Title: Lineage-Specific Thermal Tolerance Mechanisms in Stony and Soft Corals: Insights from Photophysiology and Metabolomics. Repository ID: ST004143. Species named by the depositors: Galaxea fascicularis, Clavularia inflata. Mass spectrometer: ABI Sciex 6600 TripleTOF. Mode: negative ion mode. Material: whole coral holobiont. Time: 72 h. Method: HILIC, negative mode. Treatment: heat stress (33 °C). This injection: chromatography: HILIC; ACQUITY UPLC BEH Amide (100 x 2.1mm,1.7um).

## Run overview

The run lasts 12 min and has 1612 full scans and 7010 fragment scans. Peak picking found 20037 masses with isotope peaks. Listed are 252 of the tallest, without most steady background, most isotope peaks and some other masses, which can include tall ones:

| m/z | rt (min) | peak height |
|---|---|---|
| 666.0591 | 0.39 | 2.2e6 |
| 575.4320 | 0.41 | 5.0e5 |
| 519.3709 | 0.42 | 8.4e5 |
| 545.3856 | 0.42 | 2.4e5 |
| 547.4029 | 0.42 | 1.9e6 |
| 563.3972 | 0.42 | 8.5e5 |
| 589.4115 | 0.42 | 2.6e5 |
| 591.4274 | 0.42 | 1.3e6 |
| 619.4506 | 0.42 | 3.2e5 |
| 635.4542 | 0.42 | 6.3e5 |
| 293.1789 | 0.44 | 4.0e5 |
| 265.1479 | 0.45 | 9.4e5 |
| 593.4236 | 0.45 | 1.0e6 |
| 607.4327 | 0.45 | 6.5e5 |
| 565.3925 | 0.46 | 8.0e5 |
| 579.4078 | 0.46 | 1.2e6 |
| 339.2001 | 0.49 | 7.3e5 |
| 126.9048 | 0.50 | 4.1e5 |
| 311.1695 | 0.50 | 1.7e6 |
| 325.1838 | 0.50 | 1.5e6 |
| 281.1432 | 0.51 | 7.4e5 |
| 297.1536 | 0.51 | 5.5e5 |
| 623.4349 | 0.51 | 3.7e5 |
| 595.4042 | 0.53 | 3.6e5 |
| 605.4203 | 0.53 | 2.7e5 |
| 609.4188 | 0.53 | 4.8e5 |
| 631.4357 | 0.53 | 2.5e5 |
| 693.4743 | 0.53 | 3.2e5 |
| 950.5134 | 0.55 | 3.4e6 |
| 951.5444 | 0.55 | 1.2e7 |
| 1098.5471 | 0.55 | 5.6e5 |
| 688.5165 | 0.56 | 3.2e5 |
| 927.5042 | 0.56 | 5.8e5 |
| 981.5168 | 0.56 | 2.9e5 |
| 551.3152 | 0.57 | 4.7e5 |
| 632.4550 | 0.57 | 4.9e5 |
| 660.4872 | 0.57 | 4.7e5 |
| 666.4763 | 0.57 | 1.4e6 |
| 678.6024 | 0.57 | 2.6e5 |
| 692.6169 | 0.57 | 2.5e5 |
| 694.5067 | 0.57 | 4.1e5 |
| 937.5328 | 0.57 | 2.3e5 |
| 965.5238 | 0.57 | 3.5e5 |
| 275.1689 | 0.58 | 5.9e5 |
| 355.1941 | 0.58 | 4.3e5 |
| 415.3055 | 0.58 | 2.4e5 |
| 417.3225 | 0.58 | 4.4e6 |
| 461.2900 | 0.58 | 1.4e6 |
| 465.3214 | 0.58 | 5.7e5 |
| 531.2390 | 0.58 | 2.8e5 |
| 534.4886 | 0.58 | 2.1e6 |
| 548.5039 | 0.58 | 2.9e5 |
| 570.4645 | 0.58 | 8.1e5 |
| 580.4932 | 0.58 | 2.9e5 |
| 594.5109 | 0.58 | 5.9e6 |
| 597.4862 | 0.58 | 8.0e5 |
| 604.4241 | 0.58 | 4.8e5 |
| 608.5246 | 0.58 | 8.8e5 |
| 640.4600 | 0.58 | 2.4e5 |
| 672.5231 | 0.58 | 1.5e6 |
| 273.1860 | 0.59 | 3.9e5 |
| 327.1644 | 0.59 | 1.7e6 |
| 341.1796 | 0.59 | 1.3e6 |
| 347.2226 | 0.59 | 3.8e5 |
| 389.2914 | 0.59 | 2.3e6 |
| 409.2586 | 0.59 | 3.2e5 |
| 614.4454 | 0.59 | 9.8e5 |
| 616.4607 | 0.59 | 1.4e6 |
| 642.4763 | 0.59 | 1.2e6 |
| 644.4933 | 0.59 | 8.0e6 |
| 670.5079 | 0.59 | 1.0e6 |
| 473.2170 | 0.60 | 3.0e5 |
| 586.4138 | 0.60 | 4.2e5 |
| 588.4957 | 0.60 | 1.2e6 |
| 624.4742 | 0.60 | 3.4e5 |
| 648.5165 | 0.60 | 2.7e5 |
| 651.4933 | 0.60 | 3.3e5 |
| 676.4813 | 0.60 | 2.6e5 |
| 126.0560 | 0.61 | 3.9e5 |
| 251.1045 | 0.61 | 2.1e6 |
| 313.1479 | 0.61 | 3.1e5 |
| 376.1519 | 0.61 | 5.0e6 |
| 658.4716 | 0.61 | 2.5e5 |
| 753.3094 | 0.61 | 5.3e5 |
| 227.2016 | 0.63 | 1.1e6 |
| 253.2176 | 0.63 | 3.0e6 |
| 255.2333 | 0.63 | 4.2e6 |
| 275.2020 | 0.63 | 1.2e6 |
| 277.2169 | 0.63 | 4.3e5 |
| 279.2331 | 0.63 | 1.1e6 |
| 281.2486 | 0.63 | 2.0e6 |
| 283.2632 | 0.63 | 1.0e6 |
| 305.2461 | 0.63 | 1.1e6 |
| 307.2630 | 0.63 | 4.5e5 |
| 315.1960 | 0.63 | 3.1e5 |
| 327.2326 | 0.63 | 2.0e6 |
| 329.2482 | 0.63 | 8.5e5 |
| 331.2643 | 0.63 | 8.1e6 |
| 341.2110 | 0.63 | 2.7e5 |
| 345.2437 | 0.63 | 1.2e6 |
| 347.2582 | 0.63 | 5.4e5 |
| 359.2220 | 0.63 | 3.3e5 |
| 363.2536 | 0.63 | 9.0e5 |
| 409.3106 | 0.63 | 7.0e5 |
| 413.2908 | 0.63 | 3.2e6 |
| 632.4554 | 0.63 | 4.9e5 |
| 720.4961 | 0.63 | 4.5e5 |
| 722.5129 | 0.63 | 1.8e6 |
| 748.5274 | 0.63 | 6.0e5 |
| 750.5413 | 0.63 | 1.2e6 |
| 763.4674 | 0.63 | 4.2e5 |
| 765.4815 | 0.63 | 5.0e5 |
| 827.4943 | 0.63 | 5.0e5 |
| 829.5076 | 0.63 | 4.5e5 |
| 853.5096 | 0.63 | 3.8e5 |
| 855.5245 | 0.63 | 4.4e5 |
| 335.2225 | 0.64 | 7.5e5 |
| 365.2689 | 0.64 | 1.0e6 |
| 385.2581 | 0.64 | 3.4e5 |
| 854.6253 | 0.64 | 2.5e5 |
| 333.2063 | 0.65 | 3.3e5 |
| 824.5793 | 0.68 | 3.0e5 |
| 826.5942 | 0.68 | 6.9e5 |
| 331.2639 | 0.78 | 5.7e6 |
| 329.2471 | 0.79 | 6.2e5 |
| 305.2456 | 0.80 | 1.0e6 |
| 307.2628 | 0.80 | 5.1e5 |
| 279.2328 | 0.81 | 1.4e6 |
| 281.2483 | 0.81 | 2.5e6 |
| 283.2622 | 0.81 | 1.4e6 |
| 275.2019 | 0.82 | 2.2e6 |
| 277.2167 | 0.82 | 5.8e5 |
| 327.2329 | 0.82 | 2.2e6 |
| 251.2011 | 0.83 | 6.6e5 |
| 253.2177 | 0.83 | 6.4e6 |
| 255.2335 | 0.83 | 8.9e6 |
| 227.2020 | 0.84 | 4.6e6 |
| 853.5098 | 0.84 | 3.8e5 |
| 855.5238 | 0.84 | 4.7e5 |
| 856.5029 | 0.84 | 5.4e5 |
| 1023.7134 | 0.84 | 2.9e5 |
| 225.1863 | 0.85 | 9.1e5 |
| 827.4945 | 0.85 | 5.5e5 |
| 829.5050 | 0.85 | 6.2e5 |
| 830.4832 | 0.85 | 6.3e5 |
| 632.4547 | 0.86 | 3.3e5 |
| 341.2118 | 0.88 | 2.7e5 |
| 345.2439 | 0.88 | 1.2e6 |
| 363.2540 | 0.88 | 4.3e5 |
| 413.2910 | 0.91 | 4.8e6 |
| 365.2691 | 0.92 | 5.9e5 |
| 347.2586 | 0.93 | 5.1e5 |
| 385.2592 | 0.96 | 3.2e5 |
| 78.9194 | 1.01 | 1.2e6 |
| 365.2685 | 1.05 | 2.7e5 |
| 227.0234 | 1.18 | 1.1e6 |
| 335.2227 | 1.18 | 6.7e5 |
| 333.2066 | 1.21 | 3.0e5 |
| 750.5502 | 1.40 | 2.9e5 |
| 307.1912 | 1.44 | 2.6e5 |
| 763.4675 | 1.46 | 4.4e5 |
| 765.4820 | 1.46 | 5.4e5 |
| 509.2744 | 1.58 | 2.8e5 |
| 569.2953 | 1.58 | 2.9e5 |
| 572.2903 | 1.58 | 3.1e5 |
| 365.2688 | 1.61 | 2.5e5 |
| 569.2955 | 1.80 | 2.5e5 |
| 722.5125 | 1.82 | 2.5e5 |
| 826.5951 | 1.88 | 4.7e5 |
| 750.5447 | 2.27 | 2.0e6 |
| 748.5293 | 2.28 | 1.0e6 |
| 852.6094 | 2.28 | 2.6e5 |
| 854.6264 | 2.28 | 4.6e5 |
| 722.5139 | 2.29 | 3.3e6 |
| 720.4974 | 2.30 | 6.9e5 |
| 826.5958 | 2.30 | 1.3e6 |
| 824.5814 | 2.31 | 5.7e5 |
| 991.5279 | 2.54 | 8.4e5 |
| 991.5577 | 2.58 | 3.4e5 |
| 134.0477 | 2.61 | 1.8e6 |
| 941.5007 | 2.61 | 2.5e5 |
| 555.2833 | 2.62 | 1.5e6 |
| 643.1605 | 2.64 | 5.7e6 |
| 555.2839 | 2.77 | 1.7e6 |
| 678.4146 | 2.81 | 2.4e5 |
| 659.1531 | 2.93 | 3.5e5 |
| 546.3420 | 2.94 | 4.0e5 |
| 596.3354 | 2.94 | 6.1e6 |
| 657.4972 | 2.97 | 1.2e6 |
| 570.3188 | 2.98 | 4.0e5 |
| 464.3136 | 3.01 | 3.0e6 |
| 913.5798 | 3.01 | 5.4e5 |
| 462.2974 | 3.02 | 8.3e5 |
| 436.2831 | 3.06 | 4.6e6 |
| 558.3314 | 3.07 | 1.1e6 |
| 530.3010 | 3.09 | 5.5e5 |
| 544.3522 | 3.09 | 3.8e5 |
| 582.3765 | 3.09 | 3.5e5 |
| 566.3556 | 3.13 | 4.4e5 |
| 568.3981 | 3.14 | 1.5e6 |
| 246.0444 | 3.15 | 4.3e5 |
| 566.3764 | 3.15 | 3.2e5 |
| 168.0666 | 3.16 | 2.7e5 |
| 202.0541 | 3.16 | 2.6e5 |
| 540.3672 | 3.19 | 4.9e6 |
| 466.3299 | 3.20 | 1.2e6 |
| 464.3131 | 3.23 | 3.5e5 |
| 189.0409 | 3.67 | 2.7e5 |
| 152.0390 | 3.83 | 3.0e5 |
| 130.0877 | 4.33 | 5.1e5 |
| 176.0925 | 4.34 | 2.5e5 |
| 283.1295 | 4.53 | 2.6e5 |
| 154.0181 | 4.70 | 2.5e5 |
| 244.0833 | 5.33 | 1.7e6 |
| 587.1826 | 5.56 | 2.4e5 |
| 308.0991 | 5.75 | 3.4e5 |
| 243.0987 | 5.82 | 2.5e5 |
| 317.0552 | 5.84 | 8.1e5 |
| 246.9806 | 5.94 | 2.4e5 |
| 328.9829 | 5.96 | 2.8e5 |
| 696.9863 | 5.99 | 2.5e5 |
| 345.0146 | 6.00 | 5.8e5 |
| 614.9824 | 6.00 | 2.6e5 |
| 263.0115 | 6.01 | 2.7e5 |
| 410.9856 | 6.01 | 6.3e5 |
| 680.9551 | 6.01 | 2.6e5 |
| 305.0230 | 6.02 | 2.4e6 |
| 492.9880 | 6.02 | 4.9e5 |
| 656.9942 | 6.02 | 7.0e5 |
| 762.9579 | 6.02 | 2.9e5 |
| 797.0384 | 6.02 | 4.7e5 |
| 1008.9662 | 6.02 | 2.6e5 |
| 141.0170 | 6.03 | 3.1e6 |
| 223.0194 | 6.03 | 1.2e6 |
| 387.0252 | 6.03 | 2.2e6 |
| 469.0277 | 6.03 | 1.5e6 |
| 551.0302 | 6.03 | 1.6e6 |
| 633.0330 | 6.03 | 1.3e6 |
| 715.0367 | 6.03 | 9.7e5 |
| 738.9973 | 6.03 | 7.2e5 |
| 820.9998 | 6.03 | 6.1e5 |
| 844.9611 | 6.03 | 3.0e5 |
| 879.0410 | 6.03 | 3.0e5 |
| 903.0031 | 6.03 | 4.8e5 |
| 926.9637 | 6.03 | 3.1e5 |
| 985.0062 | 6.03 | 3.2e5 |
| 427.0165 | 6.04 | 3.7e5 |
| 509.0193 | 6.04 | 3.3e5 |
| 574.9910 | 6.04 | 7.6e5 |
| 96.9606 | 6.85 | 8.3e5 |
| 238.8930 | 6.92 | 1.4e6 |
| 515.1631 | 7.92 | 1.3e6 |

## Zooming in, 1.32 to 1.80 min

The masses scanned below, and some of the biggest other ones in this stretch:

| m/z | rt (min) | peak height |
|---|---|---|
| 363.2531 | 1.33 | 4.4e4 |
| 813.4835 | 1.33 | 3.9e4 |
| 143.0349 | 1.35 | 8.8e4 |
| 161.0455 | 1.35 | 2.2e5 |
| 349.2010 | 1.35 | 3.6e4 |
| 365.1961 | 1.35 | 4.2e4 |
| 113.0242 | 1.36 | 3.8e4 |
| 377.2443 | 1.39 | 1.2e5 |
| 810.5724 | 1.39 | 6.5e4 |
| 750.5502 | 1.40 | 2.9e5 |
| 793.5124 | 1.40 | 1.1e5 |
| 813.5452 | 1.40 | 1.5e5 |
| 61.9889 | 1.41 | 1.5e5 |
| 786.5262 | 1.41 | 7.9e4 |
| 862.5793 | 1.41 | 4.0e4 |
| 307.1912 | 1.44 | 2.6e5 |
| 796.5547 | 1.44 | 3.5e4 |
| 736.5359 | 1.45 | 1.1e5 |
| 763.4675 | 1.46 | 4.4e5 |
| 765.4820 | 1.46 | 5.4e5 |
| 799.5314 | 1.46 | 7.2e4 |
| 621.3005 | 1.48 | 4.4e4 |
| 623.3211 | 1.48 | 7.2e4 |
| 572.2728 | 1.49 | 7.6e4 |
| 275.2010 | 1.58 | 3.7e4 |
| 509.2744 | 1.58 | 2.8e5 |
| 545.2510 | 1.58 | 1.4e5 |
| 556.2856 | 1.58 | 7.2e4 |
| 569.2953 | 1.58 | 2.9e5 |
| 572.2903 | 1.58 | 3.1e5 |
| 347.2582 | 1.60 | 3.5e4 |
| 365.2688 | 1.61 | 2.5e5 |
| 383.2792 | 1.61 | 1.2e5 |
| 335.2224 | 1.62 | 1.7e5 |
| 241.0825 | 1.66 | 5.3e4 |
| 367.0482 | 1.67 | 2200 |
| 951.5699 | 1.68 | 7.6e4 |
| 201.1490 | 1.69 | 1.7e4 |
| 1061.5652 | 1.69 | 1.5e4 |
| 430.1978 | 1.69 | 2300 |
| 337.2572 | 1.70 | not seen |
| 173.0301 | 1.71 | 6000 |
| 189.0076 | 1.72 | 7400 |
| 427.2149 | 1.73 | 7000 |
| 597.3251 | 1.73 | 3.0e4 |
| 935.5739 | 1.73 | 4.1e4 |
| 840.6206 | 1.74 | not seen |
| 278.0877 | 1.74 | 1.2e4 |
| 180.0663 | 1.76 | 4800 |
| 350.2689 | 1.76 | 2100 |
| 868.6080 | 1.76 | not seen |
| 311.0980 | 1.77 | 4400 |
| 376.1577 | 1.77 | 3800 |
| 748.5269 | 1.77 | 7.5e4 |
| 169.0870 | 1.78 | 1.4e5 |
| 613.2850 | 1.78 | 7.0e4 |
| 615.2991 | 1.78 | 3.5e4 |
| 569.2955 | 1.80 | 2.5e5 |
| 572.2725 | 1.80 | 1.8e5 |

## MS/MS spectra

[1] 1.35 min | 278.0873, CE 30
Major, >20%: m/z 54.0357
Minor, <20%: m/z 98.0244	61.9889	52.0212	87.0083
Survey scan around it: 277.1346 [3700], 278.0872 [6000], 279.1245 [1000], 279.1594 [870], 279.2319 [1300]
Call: Best formula C10H17NO8 as [M-H]-; not identified further.
Annotated peaks: 98.0244: C4H4NO2- loss of C6H12O6 | 54.0357: C3H4N-

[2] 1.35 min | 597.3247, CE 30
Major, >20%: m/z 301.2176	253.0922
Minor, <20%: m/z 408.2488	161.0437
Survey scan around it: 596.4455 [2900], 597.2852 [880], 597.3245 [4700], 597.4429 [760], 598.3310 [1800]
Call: No annotation.

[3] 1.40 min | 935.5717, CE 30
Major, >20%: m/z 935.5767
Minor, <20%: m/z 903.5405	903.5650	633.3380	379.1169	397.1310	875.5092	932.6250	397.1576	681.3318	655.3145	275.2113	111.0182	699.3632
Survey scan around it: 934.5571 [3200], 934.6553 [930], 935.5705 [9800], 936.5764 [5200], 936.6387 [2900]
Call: Ion formula C48H89O13P2-; adduct and structure open. A better scan would help confirm this.

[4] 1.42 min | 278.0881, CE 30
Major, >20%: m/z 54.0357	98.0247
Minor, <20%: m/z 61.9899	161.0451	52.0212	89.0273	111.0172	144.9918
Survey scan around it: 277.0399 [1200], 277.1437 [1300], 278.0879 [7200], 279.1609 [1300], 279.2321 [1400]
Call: Precursor loses C6H12O6 to 98.0247. Ranked ion formulas (unconfirmed): C10H16NO8- 0.81. If right, neutral C10H17NO8, [M-H]-. If C10H16NO8-: peaks explained: 161.0451 C6H9O5-, 98.0247 C4H4NO2-, 54.0357 C3H4N-.

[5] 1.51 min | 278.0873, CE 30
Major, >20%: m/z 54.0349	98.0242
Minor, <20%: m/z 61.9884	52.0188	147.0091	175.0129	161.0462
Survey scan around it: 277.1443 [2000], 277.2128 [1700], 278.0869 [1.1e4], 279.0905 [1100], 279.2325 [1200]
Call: Level 4: C10H17NO8 | [M-H]-.
Annotated peaks: 98.0242: C4H4NO2- loss of C6H12O6 | 54.0349: C3H4N-

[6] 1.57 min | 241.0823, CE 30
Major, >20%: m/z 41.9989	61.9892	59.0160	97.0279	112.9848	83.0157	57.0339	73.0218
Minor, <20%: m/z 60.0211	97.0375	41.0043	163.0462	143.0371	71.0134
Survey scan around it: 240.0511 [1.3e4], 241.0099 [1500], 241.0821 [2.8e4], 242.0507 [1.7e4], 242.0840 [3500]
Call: Ion formula C10H13N2O5-; adduct and structure open. A better scan would help confirm this. Confidence 0.96.
Annotated peaks: 71.0134: C3H3O2- loss of C7H10N2O3 | 57.0339: C3H5O- loss of C7H8N2O4 | 41.9989: CNO- loss of C9H13NO4 | 41.0043: C2HO-

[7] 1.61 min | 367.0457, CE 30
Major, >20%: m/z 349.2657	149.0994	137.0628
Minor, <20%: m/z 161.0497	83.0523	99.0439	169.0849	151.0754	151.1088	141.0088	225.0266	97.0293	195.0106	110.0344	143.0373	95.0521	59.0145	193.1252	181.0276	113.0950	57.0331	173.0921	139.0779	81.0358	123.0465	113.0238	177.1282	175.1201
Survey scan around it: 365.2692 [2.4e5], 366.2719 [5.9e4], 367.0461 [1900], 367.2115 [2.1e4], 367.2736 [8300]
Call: Small ions: 113.0238 C5H5O3-, 81.0358 C5H5O-, 59.0145 C2H3O2-. The spectrum may be mixed.

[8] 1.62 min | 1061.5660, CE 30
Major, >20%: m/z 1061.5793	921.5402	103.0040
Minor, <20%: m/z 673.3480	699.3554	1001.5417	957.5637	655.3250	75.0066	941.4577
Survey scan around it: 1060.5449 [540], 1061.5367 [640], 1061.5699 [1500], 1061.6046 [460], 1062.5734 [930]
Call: Precursor loses C2H4O2 to 1001.5417. Small ions: 103.0040 C3H3O4-.

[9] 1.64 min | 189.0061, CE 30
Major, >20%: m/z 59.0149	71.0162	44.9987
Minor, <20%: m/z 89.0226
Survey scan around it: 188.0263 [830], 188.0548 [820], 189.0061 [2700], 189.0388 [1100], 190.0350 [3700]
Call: Best ion formula, uncertain: C3H9O7S-. This ion alone may not settle the call. Confidence 0.55.
Annotated peaks: 59.0149: C2H3O2- | 44.9987: CHO2-

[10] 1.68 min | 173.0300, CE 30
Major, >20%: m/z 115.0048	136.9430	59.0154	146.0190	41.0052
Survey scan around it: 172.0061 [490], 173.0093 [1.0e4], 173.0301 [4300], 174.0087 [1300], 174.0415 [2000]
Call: Precursor loses HCN to 146.0190. The spectrum may be mixed.

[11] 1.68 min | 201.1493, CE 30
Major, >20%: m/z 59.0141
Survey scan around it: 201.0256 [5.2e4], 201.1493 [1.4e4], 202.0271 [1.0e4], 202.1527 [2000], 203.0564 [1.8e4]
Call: C11H21O3-; most likely C11H22O3 as [M-H]-. No structure assigned. Confidence 0.99.
Ranked candidates for C11H22O3 [M-H]-: 3S-hydroxy-undecanoic acid, CCCCCCCCC(O)CC(=O)O (0.21) | other (0.79)
Annotated peaks: 59.0141: C2H3O2- loss of C9H18O

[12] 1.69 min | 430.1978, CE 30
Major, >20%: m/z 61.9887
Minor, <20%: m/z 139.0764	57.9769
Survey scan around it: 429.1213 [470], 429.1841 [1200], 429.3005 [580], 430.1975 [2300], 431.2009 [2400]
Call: No annotation.

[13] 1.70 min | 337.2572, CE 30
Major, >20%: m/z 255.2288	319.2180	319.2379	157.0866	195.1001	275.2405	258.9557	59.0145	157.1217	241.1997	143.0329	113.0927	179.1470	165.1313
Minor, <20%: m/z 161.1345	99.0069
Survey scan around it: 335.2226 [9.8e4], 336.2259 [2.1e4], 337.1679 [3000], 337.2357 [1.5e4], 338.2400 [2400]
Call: Small ions: 161.1345 C12H17-, 59.0145 C2H3O2-.

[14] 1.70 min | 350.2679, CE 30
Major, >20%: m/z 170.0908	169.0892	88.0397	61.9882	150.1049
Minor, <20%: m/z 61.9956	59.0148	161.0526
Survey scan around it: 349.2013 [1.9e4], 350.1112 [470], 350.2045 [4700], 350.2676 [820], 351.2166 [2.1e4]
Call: Small ions: 88.0397 C3H6NO2-, 59.0148 C2H3O2-. The spectrum may be mixed.

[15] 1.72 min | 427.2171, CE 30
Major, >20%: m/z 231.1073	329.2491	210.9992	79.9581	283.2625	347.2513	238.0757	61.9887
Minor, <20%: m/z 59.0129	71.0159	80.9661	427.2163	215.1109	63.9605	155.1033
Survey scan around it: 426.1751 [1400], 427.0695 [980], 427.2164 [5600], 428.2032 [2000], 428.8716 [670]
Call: Precursor loses HPO3 to 347.2513. Small ions: 59.0129 C2H3O2-.

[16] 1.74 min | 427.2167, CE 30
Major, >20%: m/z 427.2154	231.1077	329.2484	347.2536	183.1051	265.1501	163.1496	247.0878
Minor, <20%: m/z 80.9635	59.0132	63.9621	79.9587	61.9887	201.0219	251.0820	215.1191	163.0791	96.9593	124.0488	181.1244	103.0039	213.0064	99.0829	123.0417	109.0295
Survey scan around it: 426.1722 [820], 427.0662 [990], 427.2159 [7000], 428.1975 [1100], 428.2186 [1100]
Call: Small ions: 163.1496 C12H19-, 103.0039 C3H3O4-, 59.0132 C2H3O2-.

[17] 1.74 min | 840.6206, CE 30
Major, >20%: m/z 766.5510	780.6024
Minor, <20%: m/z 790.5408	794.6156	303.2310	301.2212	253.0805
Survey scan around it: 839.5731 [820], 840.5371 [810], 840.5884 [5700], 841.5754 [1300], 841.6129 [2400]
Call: Best ion formula, uncertain: C47H86NO11-. Confidence 0.88. Class: Sphingolipids. This ion alone may not settle the call.
Annotated peaks: 794.6156: C46H84NO9- loss of CH2O2 | 780.6024: C45H82NO9- loss of C2H4O2 | 766.5510: C43H76NO10- loss of C4H10O | 303.2310: C20H31O2-

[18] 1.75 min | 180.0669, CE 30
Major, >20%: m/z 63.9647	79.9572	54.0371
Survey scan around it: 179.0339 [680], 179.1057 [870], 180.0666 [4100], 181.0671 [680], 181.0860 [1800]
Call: Best ion formula, uncertain: C9H10NO3-. A better scan would help confirm this. Much of the strong signal is not assigned to this ion.

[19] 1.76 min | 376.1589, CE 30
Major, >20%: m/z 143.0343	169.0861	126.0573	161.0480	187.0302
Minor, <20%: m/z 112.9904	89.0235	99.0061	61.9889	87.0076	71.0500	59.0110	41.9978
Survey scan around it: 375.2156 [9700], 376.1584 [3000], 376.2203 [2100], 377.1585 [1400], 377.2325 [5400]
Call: Small ions: 89.0235 C3H5O3-, 87.0076 C3H3O3-.

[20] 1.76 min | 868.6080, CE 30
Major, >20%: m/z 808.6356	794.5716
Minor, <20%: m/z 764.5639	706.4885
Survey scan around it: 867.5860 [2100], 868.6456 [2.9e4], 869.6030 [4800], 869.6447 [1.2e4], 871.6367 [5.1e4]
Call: Best ion formula, uncertain: C48H87NO10P-.

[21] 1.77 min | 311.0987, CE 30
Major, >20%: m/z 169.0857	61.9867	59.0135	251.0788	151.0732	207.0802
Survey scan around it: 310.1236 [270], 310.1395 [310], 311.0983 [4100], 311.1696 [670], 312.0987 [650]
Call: Precursor loses C2H4O2 to 251.0788. Small ions: 59.0135 C2H3O2-.

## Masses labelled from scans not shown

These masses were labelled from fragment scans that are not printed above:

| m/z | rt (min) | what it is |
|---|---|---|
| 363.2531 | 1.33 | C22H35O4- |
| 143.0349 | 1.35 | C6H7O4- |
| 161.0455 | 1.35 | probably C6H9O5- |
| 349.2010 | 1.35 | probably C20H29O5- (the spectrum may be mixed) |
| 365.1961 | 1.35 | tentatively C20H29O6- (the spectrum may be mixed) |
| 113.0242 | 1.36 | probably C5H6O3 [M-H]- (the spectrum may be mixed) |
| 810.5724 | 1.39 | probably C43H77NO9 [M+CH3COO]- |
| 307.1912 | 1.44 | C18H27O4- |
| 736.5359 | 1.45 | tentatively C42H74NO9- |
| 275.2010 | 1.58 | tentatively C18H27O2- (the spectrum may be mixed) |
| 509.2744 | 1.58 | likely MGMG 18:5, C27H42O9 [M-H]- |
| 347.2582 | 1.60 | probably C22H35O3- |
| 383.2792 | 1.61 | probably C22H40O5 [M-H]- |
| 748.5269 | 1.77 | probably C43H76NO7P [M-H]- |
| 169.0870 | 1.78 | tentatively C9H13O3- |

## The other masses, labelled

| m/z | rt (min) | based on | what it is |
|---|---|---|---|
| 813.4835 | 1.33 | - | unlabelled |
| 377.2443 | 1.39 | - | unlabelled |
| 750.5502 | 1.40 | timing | probably [M-H]- of the molecule that gives 810.5724 (C43H77NO9) |
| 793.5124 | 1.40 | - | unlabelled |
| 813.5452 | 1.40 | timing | probably [M+NO3]- of the molecule that gives 810.5724 (C43H77NO9) |
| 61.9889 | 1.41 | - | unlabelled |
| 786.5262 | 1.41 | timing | probably [M+Cl]- of the molecule that gives 810.5724 (C43H77NO9) |
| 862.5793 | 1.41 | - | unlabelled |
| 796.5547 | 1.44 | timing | probably [M+HCOO]- of the molecule that gives 810.5724 (C43H77NO9) |
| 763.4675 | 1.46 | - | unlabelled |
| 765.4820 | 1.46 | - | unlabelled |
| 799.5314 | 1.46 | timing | probably [M+NO3]- of the molecule that gives 736.5359 (tentatively C42H75NO9) |
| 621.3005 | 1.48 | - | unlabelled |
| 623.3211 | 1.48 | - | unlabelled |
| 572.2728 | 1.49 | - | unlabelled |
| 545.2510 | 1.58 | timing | probably [M+Cl]- of the molecule that gives 509.2744 (likely MGMG 18:5) |
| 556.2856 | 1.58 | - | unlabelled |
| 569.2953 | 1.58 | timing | probably [M+CH3COO]- of the molecule that gives 509.2744 (likely MGMG 18:5) |
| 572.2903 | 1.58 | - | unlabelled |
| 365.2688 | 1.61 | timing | probably [M-H-H2O]- of the molecule that gives 383.2792 (C22H40O5) |
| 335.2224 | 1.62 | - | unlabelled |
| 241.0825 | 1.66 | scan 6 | probably C10H13N2O5- |
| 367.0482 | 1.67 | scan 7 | unlabelled |
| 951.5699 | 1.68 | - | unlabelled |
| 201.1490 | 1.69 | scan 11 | probably C11H22O3 [M-H]- |
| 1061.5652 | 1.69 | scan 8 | unlabelled |
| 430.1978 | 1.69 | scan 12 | unlabelled |
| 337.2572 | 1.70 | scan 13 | unlabelled |
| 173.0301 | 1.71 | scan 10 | unlabelled |
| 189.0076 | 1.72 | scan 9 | tentatively C3H9O7S- |
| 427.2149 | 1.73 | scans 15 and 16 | unlabelled |
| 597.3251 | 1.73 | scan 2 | unlabelled |
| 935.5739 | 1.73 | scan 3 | probably C48H89O13P2- |
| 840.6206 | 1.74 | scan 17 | tentatively C47H86NO11- (not in the survey scan, so doubtful) |
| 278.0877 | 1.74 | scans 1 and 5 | probably C10H17NO8 [M-H]- |
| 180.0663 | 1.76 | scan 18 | tentatively C9H10NO3- (the spectrum may be mixed) |
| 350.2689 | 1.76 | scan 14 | unlabelled |
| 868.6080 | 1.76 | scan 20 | tentatively C48H87NO10P- (not in the survey scan, so doubtful) |
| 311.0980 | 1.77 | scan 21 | unlabelled |
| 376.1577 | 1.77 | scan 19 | unlabelled |
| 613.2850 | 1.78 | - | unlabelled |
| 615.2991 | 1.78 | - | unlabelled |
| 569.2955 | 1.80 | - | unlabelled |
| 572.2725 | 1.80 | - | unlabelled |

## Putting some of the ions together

- At 1.39 min, 5 masses probably come from one molecule, C43H77NO9: 810.5724 [M+CH3COO]-, 750.5502 [M-H]-, 796.5547 [M+HCOO]-, 786.5262 [M+Cl]- and 813.5452 [M+NO3]-.
- At 1.45 min, 2 masses probably come from one molecule, C42H75NO9: 736.5359 [M-H]- and 799.5314 [M+NO3]-.
- At 1.58 min, 3 masses probably come from one molecule, likely MGMG 18:5 (C27H42O9): 509.2744 [M-H]-, 569.2953 [M+CH3COO]- and 545.2510 [M+Cl]-.
- At 1.61 min, 2 masses probably come from one molecule, C22H40O5: 383.2792 [M-H]- and 365.2688 [M-H-H2O]-.